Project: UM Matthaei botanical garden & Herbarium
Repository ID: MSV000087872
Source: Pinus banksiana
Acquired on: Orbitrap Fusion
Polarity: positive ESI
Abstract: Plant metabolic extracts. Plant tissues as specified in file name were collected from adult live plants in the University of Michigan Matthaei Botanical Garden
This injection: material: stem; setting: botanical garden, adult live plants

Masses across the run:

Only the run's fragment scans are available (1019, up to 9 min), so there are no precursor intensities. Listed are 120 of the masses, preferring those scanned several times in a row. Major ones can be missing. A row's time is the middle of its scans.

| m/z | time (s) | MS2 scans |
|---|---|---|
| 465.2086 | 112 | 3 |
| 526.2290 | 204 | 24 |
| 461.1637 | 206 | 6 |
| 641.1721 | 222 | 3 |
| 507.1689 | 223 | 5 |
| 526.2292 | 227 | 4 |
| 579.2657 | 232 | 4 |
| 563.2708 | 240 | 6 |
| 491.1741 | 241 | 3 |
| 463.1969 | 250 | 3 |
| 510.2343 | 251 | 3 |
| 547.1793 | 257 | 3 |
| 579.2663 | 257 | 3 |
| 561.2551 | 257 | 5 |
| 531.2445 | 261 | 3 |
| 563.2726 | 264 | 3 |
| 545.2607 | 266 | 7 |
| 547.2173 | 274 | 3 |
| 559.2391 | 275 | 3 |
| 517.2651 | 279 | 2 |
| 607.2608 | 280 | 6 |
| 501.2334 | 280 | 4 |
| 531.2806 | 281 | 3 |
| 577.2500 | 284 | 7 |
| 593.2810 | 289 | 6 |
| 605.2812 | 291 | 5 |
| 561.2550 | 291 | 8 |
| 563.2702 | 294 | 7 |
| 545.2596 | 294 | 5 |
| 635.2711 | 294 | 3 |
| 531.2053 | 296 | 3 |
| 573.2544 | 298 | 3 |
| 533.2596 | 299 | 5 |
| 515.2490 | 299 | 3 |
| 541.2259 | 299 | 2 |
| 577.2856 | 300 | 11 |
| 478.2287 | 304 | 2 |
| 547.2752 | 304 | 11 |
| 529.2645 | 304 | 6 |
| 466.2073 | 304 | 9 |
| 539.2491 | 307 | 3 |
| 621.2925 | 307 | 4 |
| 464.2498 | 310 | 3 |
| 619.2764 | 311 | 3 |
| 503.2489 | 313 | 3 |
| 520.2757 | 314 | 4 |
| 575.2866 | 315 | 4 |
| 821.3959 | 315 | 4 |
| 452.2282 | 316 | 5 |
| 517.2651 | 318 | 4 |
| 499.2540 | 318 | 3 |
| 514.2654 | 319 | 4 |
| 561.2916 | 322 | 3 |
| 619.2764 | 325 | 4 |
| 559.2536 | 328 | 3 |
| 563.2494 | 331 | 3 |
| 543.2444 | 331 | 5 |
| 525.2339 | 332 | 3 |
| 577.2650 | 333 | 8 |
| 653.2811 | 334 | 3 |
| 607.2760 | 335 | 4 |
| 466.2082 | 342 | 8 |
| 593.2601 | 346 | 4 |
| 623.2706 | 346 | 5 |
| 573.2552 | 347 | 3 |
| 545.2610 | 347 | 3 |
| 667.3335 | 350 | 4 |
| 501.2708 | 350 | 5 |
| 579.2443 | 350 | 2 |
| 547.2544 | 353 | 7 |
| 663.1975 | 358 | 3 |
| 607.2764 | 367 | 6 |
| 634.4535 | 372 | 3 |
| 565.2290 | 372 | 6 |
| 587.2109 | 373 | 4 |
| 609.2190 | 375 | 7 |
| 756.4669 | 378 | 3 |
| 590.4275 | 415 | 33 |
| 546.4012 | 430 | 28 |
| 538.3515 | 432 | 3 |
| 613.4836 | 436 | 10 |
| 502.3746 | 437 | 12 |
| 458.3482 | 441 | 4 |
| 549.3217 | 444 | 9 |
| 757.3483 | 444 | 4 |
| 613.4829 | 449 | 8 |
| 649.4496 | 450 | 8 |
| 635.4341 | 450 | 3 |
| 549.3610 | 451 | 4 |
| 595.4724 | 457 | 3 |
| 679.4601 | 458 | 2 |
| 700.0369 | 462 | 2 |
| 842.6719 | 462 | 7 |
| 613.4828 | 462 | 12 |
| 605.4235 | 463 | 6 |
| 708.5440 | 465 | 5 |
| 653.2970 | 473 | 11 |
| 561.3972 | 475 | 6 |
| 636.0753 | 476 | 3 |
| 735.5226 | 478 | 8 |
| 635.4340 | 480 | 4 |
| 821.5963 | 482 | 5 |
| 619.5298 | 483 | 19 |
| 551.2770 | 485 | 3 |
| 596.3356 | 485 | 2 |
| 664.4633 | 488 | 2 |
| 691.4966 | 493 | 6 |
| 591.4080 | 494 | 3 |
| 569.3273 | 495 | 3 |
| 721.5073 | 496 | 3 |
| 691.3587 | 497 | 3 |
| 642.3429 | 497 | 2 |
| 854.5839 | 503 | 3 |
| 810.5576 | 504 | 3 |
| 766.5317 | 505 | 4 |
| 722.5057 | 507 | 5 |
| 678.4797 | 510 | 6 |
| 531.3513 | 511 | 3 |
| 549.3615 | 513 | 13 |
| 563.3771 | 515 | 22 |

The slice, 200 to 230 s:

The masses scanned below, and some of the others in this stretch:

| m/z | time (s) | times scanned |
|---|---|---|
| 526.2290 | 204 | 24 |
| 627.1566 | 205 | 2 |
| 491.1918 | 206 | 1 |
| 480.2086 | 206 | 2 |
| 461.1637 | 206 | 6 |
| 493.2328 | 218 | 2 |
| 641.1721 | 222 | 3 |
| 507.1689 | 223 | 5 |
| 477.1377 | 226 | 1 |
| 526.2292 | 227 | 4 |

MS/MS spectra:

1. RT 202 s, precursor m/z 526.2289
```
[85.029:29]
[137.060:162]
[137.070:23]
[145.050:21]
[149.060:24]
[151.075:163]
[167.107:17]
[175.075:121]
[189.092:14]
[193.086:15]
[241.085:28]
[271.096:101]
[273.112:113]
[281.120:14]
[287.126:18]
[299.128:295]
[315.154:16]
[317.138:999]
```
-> Tentatively 4,7'-Epoxy-3'-methoxy-4',5,9,9'-lignanetetrol 9'-glucoside, COc1cc(C2Oc3c(O)cc(CCCO)cc3C2COC2OC(CO)C(O)C(O)C2O)ccc1O or a related isomer (C25H32O11, [M+NH4]+).
Structure candidates for C25H32O11 [M+NH4]+, most likely first: 4,7'-Epoxy-3'-methoxy-4',5,9,9'-lignanetetrol 9'-glucoside, COc1cc(C2Oc3c(O)cc(CCCO)cc3C2COC2OC(CO)C(O)C(O)C2O)ccc1O, p=28%; Massonianoside D, COc1cc(C2Oc3c(O)cc(CCCO)cc3C2CO)ccc1OC1OC(CO)C(O)C(O)C1O, p=4%; not listed, p=68%
Annotated peaks: 137.060 C8H9O2+; 151.075 C9H11O2+; 175.075 C11H11O2+; 271.096 C16H15O4+; 273.112 C16H17O4+; 299.128 C18H19O4+; 317.138 C18H21O5+

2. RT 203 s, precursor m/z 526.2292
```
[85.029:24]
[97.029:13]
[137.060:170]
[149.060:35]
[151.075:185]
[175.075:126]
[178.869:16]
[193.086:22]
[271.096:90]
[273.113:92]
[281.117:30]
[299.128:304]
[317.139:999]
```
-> Tentatively 4,7'-Epoxy-3'-methoxy-4',5,9,9'-lignanetetrol 9'-glucoside, COc1cc(C2Oc3c(O)cc(CCCO)cc3C2COC2OC(CO)C(O)C(O)C2O)ccc1O or a related isomer (C25H32O11, [M+NH4]+).
Structure candidates for C25H32O11 [M+NH4]+, most likely first: 4,7'-Epoxy-3'-methoxy-4',5,9,9'-lignanetetrol 9'-glucoside, COc1cc(C2Oc3c(O)cc(CCCO)cc3C2COC2OC(CO)C(O)C(O)C2O)ccc1O, p=28%; Massonianoside D, COc1cc(C2Oc3c(O)cc(CCCO)cc3C2CO)ccc1OC1OC(CO)C(O)C(O)C1O, p=4%; not listed, p=68%
Annotated peaks: 137.060 C8H9O2+; 151.075 C9H11O2+; 175.075 C11H11O2+; 271.096 C16H15O4+; 273.113 C16H17O4+; 299.128 C18H19O4+; 317.139 C18H21O5+

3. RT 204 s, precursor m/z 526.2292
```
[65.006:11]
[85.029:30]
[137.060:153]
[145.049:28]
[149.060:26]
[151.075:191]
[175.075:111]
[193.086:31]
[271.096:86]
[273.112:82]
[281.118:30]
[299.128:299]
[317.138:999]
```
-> Tentatively 4,7'-Epoxy-3'-methoxy-4',5,9,9'-lignanetetrol 9'-glucoside, COc1cc(C2Oc3c(O)cc(CCCO)cc3C2COC2OC(CO)C(O)C(O)C2O)ccc1O or a related isomer (C25H32O11, [M+NH4]+).
Structure candidates for C25H32O11 [M+NH4]+, most likely first: 4,7'-Epoxy-3'-methoxy-4',5,9,9'-lignanetetrol 9'-glucoside, COc1cc(C2Oc3c(O)cc(CCCO)cc3C2COC2OC(CO)C(O)C(O)C2O)ccc1O, p=28%; Massonianoside D, COc1cc(C2Oc3c(O)cc(CCCO)cc3C2CO)ccc1OC1OC(CO)C(O)C(O)C1O, p=4%; not listed, p=68%
Annotated peaks: 137.060 C8H9O2+; 151.075 C9H11O2+; 175.075 C11H11O2+; 271.096 C16H15O4+; 273.112 C16H17O4+; 299.128 C18H19O4+; 317.138 C18H21O5+

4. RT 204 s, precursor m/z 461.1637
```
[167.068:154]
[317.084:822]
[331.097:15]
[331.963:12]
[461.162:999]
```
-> Best ion formula, uncertain: C18H30NaO12+.
Annotated peaks: 167.068 C7H12NaO3+; 317.084 C11H18NaO9+ (loss of C7H12O3); 461.162 C18H30NaO12+ precursor

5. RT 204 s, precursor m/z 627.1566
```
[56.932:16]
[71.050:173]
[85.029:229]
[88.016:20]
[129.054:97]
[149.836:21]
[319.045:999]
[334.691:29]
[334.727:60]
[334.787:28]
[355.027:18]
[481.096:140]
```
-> Tentatively CC1OC(Oc2c(-c3cc(O)c(O)c(O)c3)oc3cc(OC4OC(CO)C(O)C(O)C4O)cc(O)c3c2=O)C(O)C(O)C1O or a related isomer (C27H30O17, [M+H]+).
Annotated peaks: 71.050 C4H7O+; 85.029 C4H5O2+; 129.054 C6H9O3+; 319.045 C15H11O8+; 481.096 C21H21O13+ (loss of C6H10O4)

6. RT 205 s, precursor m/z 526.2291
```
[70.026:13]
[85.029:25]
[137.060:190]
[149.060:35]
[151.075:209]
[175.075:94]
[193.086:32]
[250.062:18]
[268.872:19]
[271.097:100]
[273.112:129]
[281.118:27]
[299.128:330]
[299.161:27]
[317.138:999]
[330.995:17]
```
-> Tentatively 4,7'-Epoxy-3'-methoxy-4',5,9,9'-lignanetetrol 9'-glucoside, COc1cc(C2Oc3c(O)cc(CCCO)cc3C2COC2OC(CO)C(O)C(O)C2O)ccc1O or a related isomer (C25H32O11, [M+NH4]+).
Structure candidates for C25H32O11 [M+NH4]+, most likely first: 4,7'-Epoxy-3'-methoxy-4',5,9,9'-lignanetetrol 9'-glucoside, COc1cc(C2Oc3c(O)cc(CCCO)cc3C2COC2OC(CO)C(O)C(O)C2O)ccc1O, p=28%; Massonianoside D, COc1cc(C2Oc3c(O)cc(CCCO)cc3C2CO)ccc1OC1OC(CO)C(O)C(O)C1O, p=4%; not listed, p=68%
Annotated peaks: 137.060 C8H9O2+; 151.075 C9H11O2+; 175.075 C11H11O2+; 271.097 C16H15O4+; 273.112 C16H17O4+; 299.128 C18H19O4+; 317.138 C18H21O5+

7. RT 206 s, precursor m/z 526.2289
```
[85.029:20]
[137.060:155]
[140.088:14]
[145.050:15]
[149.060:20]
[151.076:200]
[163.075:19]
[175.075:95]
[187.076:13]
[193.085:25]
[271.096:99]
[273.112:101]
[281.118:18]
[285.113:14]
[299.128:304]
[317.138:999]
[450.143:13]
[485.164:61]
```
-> Tentatively 4,7'-Epoxy-3'-methoxy-4',5,9,9'-lignanetetrol 9'-glucoside, COc1cc(C2Oc3c(O)cc(CCCO)cc3C2COC2OC(CO)C(O)C(O)C2O)ccc1O or a related isomer (C25H32O11, [M+NH4]+). Class: 2-arylbenzofuran flavonoids.
Structure candidates for C25H32O11 [M+NH4]+, most likely first: 4,7'-Epoxy-3'-methoxy-4',5,9,9'-lignanetetrol 9'-glucoside, COc1cc(C2Oc3c(O)cc(CCCO)cc3C2COC2OC(CO)C(O)C(O)C2O)ccc1O, p=28%; Massonianoside D, COc1cc(C2Oc3c(O)cc(CCCO)cc3C2CO)ccc1OC1OC(CO)C(O)C(O)C1O, p=4%; not listed, p=68%
Annotated peaks: 137.060 C8H9O2+; 151.076 C9H11O2+; 175.075 C11H11O2+; 271.096 C16H15O4+; 273.112 C16H17O4+; 299.128 C18H19O4+; 317.138 C18H21O5+

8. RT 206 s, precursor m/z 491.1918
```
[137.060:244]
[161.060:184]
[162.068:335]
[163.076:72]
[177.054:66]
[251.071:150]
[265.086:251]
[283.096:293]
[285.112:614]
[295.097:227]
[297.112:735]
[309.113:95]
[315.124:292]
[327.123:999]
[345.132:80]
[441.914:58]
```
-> Candidate ion formulas, none certain: C25H31O10+ 0.86; C26H35O5S2+ 0.09. If C25H31O10+: fragments: 345.132 C19H21O6+, 327.123 C19H19O5+, 315.124 C18H19O5+, 309.113 C19H17O4+, 297.112 C18H17O4+, 295.097 C18H15O4+, 285.112 C17H17O4+, 283.096 C17H15O4+, 265.086 C17H13O3+, 251.071 C16H11O3+, 177.054 C10H9O3+, 163.076 C10H11O2+, 161.060 C10H9O2+, 137.060 C8H9O2+.

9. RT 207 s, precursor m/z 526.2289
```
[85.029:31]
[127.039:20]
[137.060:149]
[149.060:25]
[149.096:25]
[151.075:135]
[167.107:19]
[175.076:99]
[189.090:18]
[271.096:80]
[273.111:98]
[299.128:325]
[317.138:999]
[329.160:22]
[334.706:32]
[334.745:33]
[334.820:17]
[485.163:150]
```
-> Tentatively 4,7'-Epoxy-3'-methoxy-4',5,9,9'-lignanetetrol 9'-glucoside, COc1cc(C2Oc3c(O)cc(CCCO)cc3C2COC2OC(CO)C(O)C(O)C2O)ccc1O or a related isomer (C25H32O11, [M+NH4]+).
Structure candidates for C25H32O11 [M+NH4]+, most likely first: 4,7'-Epoxy-3'-methoxy-4',5,9,9'-lignanetetrol 9'-glucoside, COc1cc(C2Oc3c(O)cc(CCCO)cc3C2COC2OC(CO)C(O)C(O)C2O)ccc1O, p=28%; Massonianoside D, COc1cc(C2Oc3c(O)cc(CCCO)cc3C2CO)ccc1OC1OC(CO)C(O)C(O)C1O, p=4%; not listed, p=68%
Annotated peaks: 137.060 C8H9O2+; 151.075 C9H11O2+; 175.076 C11H11O2+; 271.096 C16H15O4+; 273.111 C16H17O4+; 299.128 C18H19O4+; 317.138 C18H21O5+

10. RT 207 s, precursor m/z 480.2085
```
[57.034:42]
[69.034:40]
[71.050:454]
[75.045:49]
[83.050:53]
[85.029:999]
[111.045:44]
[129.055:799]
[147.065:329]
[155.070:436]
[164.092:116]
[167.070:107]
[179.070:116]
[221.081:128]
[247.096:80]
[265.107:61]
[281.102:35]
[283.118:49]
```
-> Ion C20H34NO12+, likely [M+NH4]+ of C20H30O12; structure open.
Structure candidates for C20H30O12 [M+NH4]+, most likely first: COc1ccc(OC2OC(COC3OC(C)C(O)C(O)C3O)C(O)C(O)C2O)cc1OC, p=11%; COc1ccc(OC2OC(CO)C(O)C(O)C2OC2OC(C)C(O)C(O)C2O)cc1OC (in silico), p=7%; COc1ccc(OC2OC(COC3OC(C)C(O)C(O)C3O)C(O)C(O)C2O)c(OC)c1 (in silico), p=3%; not listed, p=79%
Annotated peaks: 57.034 C3H5O+; 71.050 C4H7O+; 75.045 C3H7O2+; 83.050 C5H7O+; 85.029 C4H5O2+; 111.045 C6H7O2+; 129.055 C6H9O3+; 147.065 C6H11O4+; 155.070 C8H11O3+; 164.092 C6H14NO4+; 167.070 C9H11O3+; 179.070 C10H11O3+; 221.081 C12H13O4+; 247.096 C14H15O4+; 283.118 C14H19O6+ (loss of C6H15NO6)

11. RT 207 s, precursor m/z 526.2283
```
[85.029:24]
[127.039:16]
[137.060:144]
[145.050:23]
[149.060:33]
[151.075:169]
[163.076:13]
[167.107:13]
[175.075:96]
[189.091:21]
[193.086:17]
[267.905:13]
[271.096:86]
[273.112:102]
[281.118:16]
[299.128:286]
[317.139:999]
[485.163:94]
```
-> Tentatively 4,7'-Epoxy-3'-methoxy-4',5,9,9'-lignanetetrol 9'-glucoside, COc1cc(C2Oc3c(O)cc(CCCO)cc3C2COC2OC(CO)C(O)C(O)C2O)ccc1O or a related isomer (C25H32O11, [M+NH4]+).
Structure candidates for C25H32O11 [M+NH4]+, most likely first: 4,7'-Epoxy-3'-methoxy-4',5,9,9'-lignanetetrol 9'-glucoside, COc1cc(C2Oc3c(O)cc(CCCO)cc3C2COC2OC(CO)C(O)C(O)C2O)ccc1O, p=28%; Massonianoside D, COc1cc(C2Oc3c(O)cc(CCCO)cc3C2CO)ccc1OC1OC(CO)C(O)C(O)C1O, p=4%; not listed, p=68%
Annotated peaks: 137.060 C8H9O2+; 151.075 C9H11O2+; 175.075 C11H11O2+; 271.096 C16H15O4+; 273.112 C16H17O4+; 299.128 C18H19O4+; 317.139 C18H21O5+

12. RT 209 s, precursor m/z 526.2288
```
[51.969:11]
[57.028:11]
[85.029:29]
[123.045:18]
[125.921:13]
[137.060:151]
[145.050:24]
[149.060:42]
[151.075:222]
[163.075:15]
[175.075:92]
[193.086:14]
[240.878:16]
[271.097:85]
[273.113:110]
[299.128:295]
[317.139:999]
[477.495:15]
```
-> Tentatively 4,7'-Epoxy-3'-methoxy-4',5,9,9'-lignanetetrol 9'-glucoside, COc1cc(C2Oc3c(O)cc(CCCO)cc3C2COC2OC(CO)C(O)C(O)C2O)ccc1O or a related isomer (C25H32O11, [M+NH4]+).
Structure candidates for C25H32O11 [M+NH4]+, most likely first: 4,7'-Epoxy-3'-methoxy-4',5,9,9'-lignanetetrol 9'-glucoside, COc1cc(C2Oc3c(O)cc(CCCO)cc3C2COC2OC(CO)C(O)C(O)C2O)ccc1O, p=28%; Massonianoside D, COc1cc(C2Oc3c(O)cc(CCCO)cc3C2CO)ccc1OC1OC(CO)C(O)C(O)C1O, p=4%; not listed, p=68%
Annotated peaks: 137.060 C8H9O2+; 149.060 C9H9O2+; 151.075 C9H11O2+; 175.075 C11H11O2+; 271.097 C16H15O4+; 273.113 C16H17O4+; 299.128 C18H19O4+; 317.139 C18H21O5+

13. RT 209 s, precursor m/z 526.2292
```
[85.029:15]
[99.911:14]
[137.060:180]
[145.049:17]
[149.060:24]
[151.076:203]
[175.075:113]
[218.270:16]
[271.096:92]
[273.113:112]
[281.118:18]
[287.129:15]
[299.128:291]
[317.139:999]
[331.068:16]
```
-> Tentatively 4,7'-Epoxy-3'-methoxy-4',5,9,9'-lignanetetrol 9'-glucoside, COc1cc(C2Oc3c(O)cc(CCCO)cc3C2COC2OC(CO)C(O)C(O)C2O)ccc1O or a related isomer (C25H32O11, [M+NH4]+).
Structure candidates for C25H32O11 [M+NH4]+, most likely first: 4,7'-Epoxy-3'-methoxy-4',5,9,9'-lignanetetrol 9'-glucoside, COc1cc(C2Oc3c(O)cc(CCCO)cc3C2COC2OC(CO)C(O)C(O)C2O)ccc1O, p=28%; Massonianoside D, COc1cc(C2Oc3c(O)cc(CCCO)cc3C2CO)ccc1OC1OC(CO)C(O)C(O)C1O, p=4%; not listed, p=68%
Annotated peaks: 137.060 C8H9O2+; 151.076 C9H11O2+; 175.075 C11H11O2+; 271.096 C16H15O4+; 273.113 C16H17O4+; 299.128 C18H19O4+; 317.139 C18H21O5+

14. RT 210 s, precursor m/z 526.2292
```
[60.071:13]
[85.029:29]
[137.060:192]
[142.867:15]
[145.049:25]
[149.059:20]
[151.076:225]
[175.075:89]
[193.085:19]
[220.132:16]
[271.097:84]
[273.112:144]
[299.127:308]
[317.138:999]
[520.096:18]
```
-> Tentatively 4,7'-Epoxy-3'-methoxy-4',5,9,9'-lignanetetrol 9'-glucoside, COc1cc(C2Oc3c(O)cc(CCCO)cc3C2COC2OC(CO)C(O)C(O)C2O)ccc1O or a related isomer (C25H32O11, [M+NH4]+). Class: 2-arylbenzofuran flavonoids.
Structure candidates for C25H32O11 [M+NH4]+, most likely first: 4,7'-Epoxy-3'-methoxy-4',5,9,9'-lignanetetrol 9'-glucoside, COc1cc(C2Oc3c(O)cc(CCCO)cc3C2COC2OC(CO)C(O)C(O)C2O)ccc1O, p=28%; Massonianoside D, COc1cc(C2Oc3c(O)cc(CCCO)cc3C2CO)ccc1OC1OC(CO)C(O)C(O)C1O, p=4%; not listed, p=68%
Annotated peaks: 137.060 C8H9O2+; 151.076 C9H11O2+; 175.075 C11H11O2+; 271.097 C16H15O4+; 273.112 C16H17O4+; 299.127 C18H19O4+; 317.138 C18H21O5+

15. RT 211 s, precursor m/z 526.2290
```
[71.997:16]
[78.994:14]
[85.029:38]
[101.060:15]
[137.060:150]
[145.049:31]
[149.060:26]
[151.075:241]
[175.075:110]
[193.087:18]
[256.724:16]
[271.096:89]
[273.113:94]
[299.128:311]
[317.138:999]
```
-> Tentatively 4,7'-Epoxy-3'-methoxy-4',5,9,9'-lignanetetrol 9'-glucoside, COc1cc(C2Oc3c(O)cc(CCCO)cc3C2COC2OC(CO)C(O)C(O)C2O)ccc1O or a related isomer (C25H32O11, [M+NH4]+). Class: 2-arylbenzofuran flavonoids.
Structure candidates for C25H32O11 [M+NH4]+, most likely first: 4,7'-Epoxy-3'-methoxy-4',5,9,9'-lignanetetrol 9'-glucoside, COc1cc(C2Oc3c(O)cc(CCCO)cc3C2COC2OC(CO)C(O)C(O)C2O)ccc1O, p=28%; Massonianoside D, COc1cc(C2Oc3c(O)cc(CCCO)cc3C2CO)ccc1OC1OC(CO)C(O)C(O)C1O, p=4%; not listed, p=68%
Annotated peaks: 137.060 C8H9O2+; 151.075 C9H11O2+; 175.075 C11H11O2+; 271.096 C16H15O4+; 273.113 C16H17O4+; 299.128 C18H19O4+; 317.138 C18H21O5+

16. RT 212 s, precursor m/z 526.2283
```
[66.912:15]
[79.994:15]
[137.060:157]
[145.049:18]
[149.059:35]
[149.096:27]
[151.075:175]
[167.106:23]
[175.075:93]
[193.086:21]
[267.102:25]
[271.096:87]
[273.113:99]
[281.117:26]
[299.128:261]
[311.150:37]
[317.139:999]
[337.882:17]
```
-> Tentatively 4,7'-Epoxy-3'-methoxy-4',5,9,9'-lignanetetrol 9'-glucoside, COc1cc(C2Oc3c(O)cc(CCCO)cc3C2COC2OC(CO)C(O)C(O)C2O)ccc1O or a related isomer (C25H32O11, [M+NH4]+). Class: 2-arylbenzofuran flavonoids.
Structure candidates for C25H32O11 [M+NH4]+, most likely first: 4,7'-Epoxy-3'-methoxy-4',5,9,9'-lignanetetrol 9'-glucoside, COc1cc(C2Oc3c(O)cc(CCCO)cc3C2COC2OC(CO)C(O)C(O)C2O)ccc1O, p=28%; Massonianoside D, COc1cc(C2Oc3c(O)cc(CCCO)cc3C2CO)ccc1OC1OC(CO)C(O)C(O)C1O, p=4%; not listed, p=68%
Annotated peaks: 137.060 C8H9O2+; 151.075 C9H11O2+; 175.075 C11H11O2+; 271.096 C16H15O4+; 273.113 C16H17O4+; 299.128 C18H19O4+; 317.139 C18H21O5+

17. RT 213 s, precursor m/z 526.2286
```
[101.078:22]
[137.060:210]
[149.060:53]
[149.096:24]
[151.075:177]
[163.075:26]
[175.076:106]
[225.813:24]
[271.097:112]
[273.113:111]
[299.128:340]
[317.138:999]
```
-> Tentatively 4,7'-Epoxy-3'-methoxy-4',5,9,9'-lignanetetrol 9'-glucoside, COc1cc(C2Oc3c(O)cc(CCCO)cc3C2COC2OC(CO)C(O)C(O)C2O)ccc1O or a related isomer (C25H32O11, [M+NH4]+).
Structure candidates for C25H32O11 [M+NH4]+, most likely first: 4,7'-Epoxy-3'-methoxy-4',5,9,9'-lignanetetrol 9'-glucoside, COc1cc(C2Oc3c(O)cc(CCCO)cc3C2COC2OC(CO)C(O)C(O)C2O)ccc1O, p=28%; Massonianoside D, COc1cc(C2Oc3c(O)cc(CCCO)cc3C2CO)ccc1OC1OC(CO)C(O)C(O)C1O, p=4%; not listed, p=68%
Annotated peaks: 137.060 C8H9O2+; 149.060 C9H9O2+; 151.075 C9H11O2+; 175.076 C11H11O2+; 271.097 C16H15O4+; 273.113 C16H17O4+; 299.128 C18H19O4+; 317.138 C18H21O5+

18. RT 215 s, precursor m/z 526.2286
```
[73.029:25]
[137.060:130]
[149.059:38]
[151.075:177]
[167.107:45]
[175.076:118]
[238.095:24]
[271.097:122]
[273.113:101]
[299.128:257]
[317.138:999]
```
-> Tentatively 4,7'-Epoxy-3'-methoxy-4',5,9,9'-lignanetetrol 9'-glucoside, COc1cc(C2Oc3c(O)cc(CCCO)cc3C2COC2OC(CO)C(O)C(O)C2O)ccc1O or a related isomer (C25H32O11, [M+NH4]+).
Structure candidates for C25H32O11 [M+NH4]+, most likely first: 4,7'-Epoxy-3'-methoxy-4',5,9,9'-lignanetetrol 9'-glucoside, COc1cc(C2Oc3c(O)cc(CCCO)cc3C2COC2OC(CO)C(O)C(O)C2O)ccc1O, p=28%; Massonianoside D, COc1cc(C2Oc3c(O)cc(CCCO)cc3C2CO)ccc1OC1OC(CO)C(O)C(O)C1O, p=4%; not listed, p=68%
Annotated peaks: 137.060 C8H9O2+; 151.075 C9H11O2+; 167.107 C10H15O2+; 175.076 C11H11O2+; 271.097 C16H15O4+; 273.113 C16H17O4+; 299.128 C18H19O4+; 317.138 C18H21O5+

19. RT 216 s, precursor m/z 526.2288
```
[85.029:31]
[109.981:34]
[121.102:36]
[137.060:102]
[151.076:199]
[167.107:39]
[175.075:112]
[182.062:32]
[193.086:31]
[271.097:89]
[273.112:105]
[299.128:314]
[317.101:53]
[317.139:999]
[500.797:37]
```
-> Tentatively 4,7'-Epoxy-3'-methoxy-4',5,9,9'-lignanetetrol 9'-glucoside, COc1cc(C2Oc3c(O)cc(CCCO)cc3C2COC2OC(CO)C(O)C(O)C2O)ccc1O or a related isomer (C25H32O11, [M+NH4]+).
Structure candidates for C25H32O11 [M+NH4]+, most likely first: 4,7'-Epoxy-3'-methoxy-4',5,9,9'-lignanetetrol 9'-glucoside, COc1cc(C2Oc3c(O)cc(CCCO)cc3C2COC2OC(CO)C(O)C(O)C2O)ccc1O, p=28%; Massonianoside D, COc1cc(C2Oc3c(O)cc(CCCO)cc3C2CO)ccc1OC1OC(CO)C(O)C(O)C1O, p=4%; not listed, p=68%
Annotated peaks: 137.060 C8H9O2+; 151.076 C9H11O2+; 175.075 C11H11O2+; 271.097 C16H15O4+; 273.112 C16H17O4+; 299.128 C18H19O4+; 317.101 C17H17O6+; 317.139 C18H21O5+

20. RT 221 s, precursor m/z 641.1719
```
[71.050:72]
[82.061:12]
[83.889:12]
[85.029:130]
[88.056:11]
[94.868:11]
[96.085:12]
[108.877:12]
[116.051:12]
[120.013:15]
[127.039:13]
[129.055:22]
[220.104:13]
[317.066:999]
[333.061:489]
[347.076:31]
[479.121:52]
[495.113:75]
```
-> [M+H]+ of C28H32O17; probably RH-Mpap, COc1cc(O)c2c(=O)c(OC3OC(CO)C(O)C(O)C3OC3OC(CO)C(O)C(O)C3O)c(-c3ccc(O)c(O)c3)oc2c1 or a near isomer.
Annotated peaks: 71.050 C4H7O+; 85.029 C4H5O2+; 317.066 C16H13O7+; 333.061 C16H13O8+; 479.121 C22H23O12+ (loss of C6H10O5); 495.113 C22H23O13+ (loss of C6H10O4)

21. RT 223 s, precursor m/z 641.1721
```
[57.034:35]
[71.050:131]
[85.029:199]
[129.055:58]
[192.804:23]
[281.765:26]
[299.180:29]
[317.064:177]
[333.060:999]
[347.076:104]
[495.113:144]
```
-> Tentatively COc1cc2oc(-c3ccc(O)c(O)c3)c(OC3OC(COC4OC(C)C(O)C(O)C4O)C(O)C(O)C3O)c(=O)c2c(O)c1O or a related isomer (C28H32O17, [M+H]+).
Annotated peaks: 71.050 C4H7O+; 85.029 C4H5O2+; 129.055 C6H9O3+; 317.064 C16H13O7+; 333.060 C16H13O8+; 347.076 C17H15O8+; 495.113 C22H23O13+ (loss of C6H10O4)

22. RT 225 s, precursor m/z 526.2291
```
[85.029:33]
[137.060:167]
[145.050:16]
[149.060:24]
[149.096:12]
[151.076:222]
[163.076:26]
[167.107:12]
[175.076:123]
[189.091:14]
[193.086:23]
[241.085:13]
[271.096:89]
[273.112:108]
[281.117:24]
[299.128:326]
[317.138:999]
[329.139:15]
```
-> Tentatively 4,7'-Epoxy-3'-methoxy-4',5,9,9'-lignanetetrol 9'-glucoside, COc1cc(C2Oc3c(O)cc(CCCO)cc3C2COC2OC(CO)C(O)C(O)C2O)ccc1O or a related isomer (C25H32O11, [M+NH4]+).
Structure candidates for C25H32O11 [M+NH4]+, most likely first: 4,7'-Epoxy-3'-methoxy-4',5,9,9'-lignanetetrol 9'-glucoside, COc1cc(C2Oc3c(O)cc(CCCO)cc3C2COC2OC(CO)C(O)C(O)C2O)ccc1O, p=28%; Massonianoside D, COc1cc(C2Oc3c(O)cc(CCCO)cc3C2CO)ccc1OC1OC(CO)C(O)C(O)C1O, p=4%; not listed, p=68%
Annotated peaks: 137.060 C8H9O2+; 151.076 C9H11O2+; 175.076 C11H11O2+; 271.096 C16H15O4+; 273.112 C16H17O4+; 299.128 C18H19O4+; 317.138 C18H21O5+

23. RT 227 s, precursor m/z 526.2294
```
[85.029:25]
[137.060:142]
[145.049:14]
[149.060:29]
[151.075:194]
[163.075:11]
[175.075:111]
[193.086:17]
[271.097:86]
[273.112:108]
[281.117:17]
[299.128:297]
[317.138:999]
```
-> Tentatively 4,7'-Epoxy-3'-methoxy-4',5,9,9'-lignanetetrol 9'-glucoside, COc1cc(C2Oc3c(O)cc(CCCO)cc3C2COC2OC(CO)C(O)C(O)C2O)ccc1O or a related isomer (C25H32O11, [M+NH4]+).
Structure candidates for C25H32O11 [M+NH4]+, most likely first: 4,7'-Epoxy-3'-methoxy-4',5,9,9'-lignanetetrol 9'-glucoside, COc1cc(C2Oc3c(O)cc(CCCO)cc3C2COC2OC(CO)C(O)C(O)C2O)ccc1O, p=28%; Massonianoside D, COc1cc(C2Oc3c(O)cc(CCCO)cc3C2CO)ccc1OC1OC(CO)C(O)C(O)C1O, p=4%; not listed, p=68%
Annotated peaks: 137.060 C8H9O2+; 151.075 C9H11O2+; 175.075 C11H11O2+; 271.097 C16H15O4+; 273.112 C16H17O4+; 299.128 C18H19O4+; 317.138 C18H21O5+

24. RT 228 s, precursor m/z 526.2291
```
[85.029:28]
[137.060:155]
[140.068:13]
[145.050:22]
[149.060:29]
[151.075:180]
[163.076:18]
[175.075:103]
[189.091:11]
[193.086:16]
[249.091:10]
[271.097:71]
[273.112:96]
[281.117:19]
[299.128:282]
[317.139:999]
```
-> Tentatively 4,7'-Epoxy-3'-methoxy-4',5,9,9'-lignanetetrol 9'-glucoside, COc1cc(C2Oc3c(O)cc(CCCO)cc3C2COC2OC(CO)C(O)C(O)C2O)ccc1O or a related isomer (C25H32O11, [M+NH4]+).
Structure candidates for C25H32O11 [M+NH4]+, most likely first: 4,7'-Epoxy-3'-methoxy-4',5,9,9'-lignanetetrol 9'-glucoside, COc1cc(C2Oc3c(O)cc(CCCO)cc3C2COC2OC(CO)C(O)C(O)C2O)ccc1O, p=28%; Massonianoside D, COc1cc(C2Oc3c(O)cc(CCCO)cc3C2CO)ccc1OC1OC(CO)C(O)C(O)C1O, p=4%; not listed, p=68%
Annotated peaks: 137.060 C8H9O2+; 151.075 C9H11O2+; 175.075 C11H11O2+; 271.097 C16H15O4+; 273.112 C16H17O4+; 299.128 C18H19O4+; 317.139 C18H21O5+

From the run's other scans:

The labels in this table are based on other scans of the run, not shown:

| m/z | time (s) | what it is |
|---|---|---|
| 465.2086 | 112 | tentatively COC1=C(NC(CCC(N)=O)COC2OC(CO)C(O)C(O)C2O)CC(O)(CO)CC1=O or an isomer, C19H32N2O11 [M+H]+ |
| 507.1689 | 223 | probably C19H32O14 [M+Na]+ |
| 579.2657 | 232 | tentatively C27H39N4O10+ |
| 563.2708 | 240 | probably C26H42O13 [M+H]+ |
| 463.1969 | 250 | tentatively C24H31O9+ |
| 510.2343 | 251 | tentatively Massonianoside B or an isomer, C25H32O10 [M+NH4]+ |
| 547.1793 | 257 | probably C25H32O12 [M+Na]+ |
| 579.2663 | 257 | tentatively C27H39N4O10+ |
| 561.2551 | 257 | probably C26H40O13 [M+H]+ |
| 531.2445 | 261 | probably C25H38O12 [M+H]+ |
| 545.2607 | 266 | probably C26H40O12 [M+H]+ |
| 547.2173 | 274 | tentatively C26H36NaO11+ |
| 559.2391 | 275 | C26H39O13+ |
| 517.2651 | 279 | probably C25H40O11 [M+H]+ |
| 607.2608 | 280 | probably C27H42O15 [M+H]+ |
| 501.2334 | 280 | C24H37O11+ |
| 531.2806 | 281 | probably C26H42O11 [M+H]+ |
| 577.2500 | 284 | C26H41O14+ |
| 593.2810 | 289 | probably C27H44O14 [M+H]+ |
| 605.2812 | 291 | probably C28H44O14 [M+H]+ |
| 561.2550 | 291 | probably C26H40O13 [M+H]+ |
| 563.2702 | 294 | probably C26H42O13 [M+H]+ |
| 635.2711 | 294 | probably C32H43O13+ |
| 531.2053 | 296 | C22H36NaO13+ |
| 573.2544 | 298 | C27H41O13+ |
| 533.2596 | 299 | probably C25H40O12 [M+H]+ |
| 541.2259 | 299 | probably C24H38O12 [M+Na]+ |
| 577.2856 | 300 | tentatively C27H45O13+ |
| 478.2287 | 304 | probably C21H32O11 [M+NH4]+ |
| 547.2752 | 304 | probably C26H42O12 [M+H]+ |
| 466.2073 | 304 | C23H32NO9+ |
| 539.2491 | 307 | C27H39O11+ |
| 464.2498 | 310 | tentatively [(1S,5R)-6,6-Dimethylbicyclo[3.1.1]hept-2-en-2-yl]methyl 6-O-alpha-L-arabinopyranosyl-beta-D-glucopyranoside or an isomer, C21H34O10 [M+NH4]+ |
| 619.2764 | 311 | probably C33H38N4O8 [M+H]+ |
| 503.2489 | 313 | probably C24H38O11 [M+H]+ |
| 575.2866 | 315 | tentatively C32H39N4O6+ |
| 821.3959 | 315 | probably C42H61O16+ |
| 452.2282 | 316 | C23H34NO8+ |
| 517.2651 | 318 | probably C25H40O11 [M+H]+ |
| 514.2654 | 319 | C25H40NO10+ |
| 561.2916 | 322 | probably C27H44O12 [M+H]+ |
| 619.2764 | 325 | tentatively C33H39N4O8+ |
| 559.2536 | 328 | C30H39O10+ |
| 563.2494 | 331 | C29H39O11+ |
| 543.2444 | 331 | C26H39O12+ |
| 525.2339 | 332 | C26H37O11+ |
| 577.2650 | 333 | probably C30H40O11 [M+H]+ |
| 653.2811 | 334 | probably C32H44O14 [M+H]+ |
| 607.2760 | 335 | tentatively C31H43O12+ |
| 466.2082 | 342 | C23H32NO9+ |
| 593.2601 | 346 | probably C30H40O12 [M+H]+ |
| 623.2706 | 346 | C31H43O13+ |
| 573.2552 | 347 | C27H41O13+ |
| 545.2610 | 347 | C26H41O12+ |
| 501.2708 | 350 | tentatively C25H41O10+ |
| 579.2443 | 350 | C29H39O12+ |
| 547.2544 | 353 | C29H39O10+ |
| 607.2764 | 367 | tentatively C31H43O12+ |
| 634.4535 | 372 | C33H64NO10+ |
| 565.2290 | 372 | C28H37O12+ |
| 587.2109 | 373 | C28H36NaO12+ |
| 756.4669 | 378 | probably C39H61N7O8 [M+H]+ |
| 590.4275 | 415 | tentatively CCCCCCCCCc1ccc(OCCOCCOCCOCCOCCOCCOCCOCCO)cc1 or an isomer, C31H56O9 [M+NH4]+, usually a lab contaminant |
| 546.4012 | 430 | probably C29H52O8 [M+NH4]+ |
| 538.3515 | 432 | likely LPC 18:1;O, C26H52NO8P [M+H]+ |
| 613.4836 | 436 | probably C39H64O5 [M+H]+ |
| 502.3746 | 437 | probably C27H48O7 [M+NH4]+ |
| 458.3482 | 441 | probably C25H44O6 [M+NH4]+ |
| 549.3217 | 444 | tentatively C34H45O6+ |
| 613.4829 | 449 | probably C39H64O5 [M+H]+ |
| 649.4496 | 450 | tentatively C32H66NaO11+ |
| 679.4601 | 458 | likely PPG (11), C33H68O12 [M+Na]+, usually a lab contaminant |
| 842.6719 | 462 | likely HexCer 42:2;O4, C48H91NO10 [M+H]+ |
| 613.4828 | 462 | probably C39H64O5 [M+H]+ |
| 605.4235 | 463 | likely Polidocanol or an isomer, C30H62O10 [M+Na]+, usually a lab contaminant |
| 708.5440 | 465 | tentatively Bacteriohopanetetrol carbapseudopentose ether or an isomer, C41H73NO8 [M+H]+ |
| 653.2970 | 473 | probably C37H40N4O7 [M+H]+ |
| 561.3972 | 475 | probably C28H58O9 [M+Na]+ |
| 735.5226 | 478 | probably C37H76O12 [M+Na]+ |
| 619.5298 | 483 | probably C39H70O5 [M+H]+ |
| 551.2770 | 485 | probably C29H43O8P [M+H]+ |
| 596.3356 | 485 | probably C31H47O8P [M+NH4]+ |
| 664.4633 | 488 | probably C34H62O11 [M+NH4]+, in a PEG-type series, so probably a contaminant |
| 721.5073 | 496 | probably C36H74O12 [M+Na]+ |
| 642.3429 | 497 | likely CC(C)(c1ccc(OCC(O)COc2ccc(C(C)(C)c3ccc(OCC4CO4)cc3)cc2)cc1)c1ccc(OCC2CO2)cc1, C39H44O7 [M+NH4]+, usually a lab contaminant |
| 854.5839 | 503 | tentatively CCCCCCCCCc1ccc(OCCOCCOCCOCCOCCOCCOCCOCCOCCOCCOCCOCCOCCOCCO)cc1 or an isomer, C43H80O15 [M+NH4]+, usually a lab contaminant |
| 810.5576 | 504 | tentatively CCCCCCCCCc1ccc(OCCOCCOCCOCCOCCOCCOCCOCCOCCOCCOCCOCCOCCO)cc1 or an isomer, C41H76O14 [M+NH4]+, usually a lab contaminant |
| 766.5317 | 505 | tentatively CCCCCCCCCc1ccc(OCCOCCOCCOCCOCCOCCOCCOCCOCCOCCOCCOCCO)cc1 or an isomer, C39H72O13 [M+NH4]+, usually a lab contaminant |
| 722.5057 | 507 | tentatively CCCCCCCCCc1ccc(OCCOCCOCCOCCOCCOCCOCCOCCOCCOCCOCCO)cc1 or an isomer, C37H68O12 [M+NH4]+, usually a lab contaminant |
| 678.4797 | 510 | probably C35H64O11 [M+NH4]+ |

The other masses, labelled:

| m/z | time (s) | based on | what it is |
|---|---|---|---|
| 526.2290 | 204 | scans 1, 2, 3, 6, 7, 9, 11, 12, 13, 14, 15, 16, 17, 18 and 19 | tentatively 4,7'-Epoxy-3'-methoxy-4',5,9,9'-lignanetetrol 9'-glucoside or an isomer, C25H32O11 [M+NH4]+ |
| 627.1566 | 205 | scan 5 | tentatively CC1OC(Oc2c(-c3cc(O)c(O)c(O)c3)oc3cc(OC4OC(CO)C(O)C(O)C4O)cc(O)c3c2=O)C(O)C(O)C1O or an isomer, C27H30O17 [M+H]+ |
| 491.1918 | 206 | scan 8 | unlabelled |
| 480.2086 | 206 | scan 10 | probably C20H30O12 [M+NH4]+ |
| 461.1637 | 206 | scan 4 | tentatively C18H30NaO12+ |
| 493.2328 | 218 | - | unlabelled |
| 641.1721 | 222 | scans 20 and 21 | likely RH-Mpap or an isomer, C28H32O17 [M+H]+ |
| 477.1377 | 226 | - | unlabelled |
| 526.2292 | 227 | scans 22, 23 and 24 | tentatively 4,7'-Epoxy-3'-methoxy-4',5,9,9'-lignanetetrol 9'-glucoside or an isomer, C25H32O11 [M+NH4]+ |
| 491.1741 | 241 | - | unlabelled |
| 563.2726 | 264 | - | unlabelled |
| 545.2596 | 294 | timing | probably [M+H-H2O]+ of the molecule that gives 563.2702 (C26H42O13) |
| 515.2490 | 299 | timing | probably [M+H-H2O]+ of the molecule that gives 533.2596 (C25H40O12) |
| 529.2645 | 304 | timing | probably [M+H-H2O]+ of the molecule that gives 547.2752 (C26H42O12) |
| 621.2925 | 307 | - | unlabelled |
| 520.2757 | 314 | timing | probably [M+NH4]+ of the molecule that gives 503.2489 (C24H38O11) |
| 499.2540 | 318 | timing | probably [M+H-H2O]+ of the molecule that gives 517.2651 (C25H40O11) |
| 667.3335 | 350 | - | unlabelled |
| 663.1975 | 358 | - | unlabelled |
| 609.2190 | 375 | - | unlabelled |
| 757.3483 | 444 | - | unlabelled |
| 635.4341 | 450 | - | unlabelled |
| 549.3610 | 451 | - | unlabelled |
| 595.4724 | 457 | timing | probably [M+H-H2O]+ of the molecule that gives 613.4828 (C39H64O5) |
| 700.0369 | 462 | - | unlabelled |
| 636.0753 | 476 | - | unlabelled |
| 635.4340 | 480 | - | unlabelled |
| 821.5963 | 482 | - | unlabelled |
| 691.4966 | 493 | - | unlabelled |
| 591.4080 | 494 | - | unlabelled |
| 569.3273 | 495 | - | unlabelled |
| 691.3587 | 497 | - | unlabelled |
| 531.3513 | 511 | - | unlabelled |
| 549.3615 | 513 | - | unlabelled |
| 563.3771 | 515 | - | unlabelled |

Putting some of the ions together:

- At 294 s, 2 masses probably come from one molecule, C26H42O13: 563.2702 [M+H]+ and 545.2596 [M+H-H2O]+.
- At 299 s, 2 masses probably come from one molecule, C25H40O12: 533.2596 [M+H]+ and 515.2490 [M+H-H2O]+.
- At 304 s, 2 masses probably come from one molecule, C26H42O12: 547.2752 [M+H]+ and 529.2645 [M+H-H2O]+.
- At 313 s, 2 masses probably come from one molecule, C24H38O11: 503.2489 [M+H]+ and 520.2757 [M+NH4]+.
- At 318 s, 2 masses probably come from one molecule, C25H40O11: 517.2651 [M+H]+ and 499.2540 [M+H-H2O]+.
- At 462 s, 2 masses probably come from one molecule, C39H64O5: 613.4828 [M+H]+ and 595.4724 [M+H-H2O]+.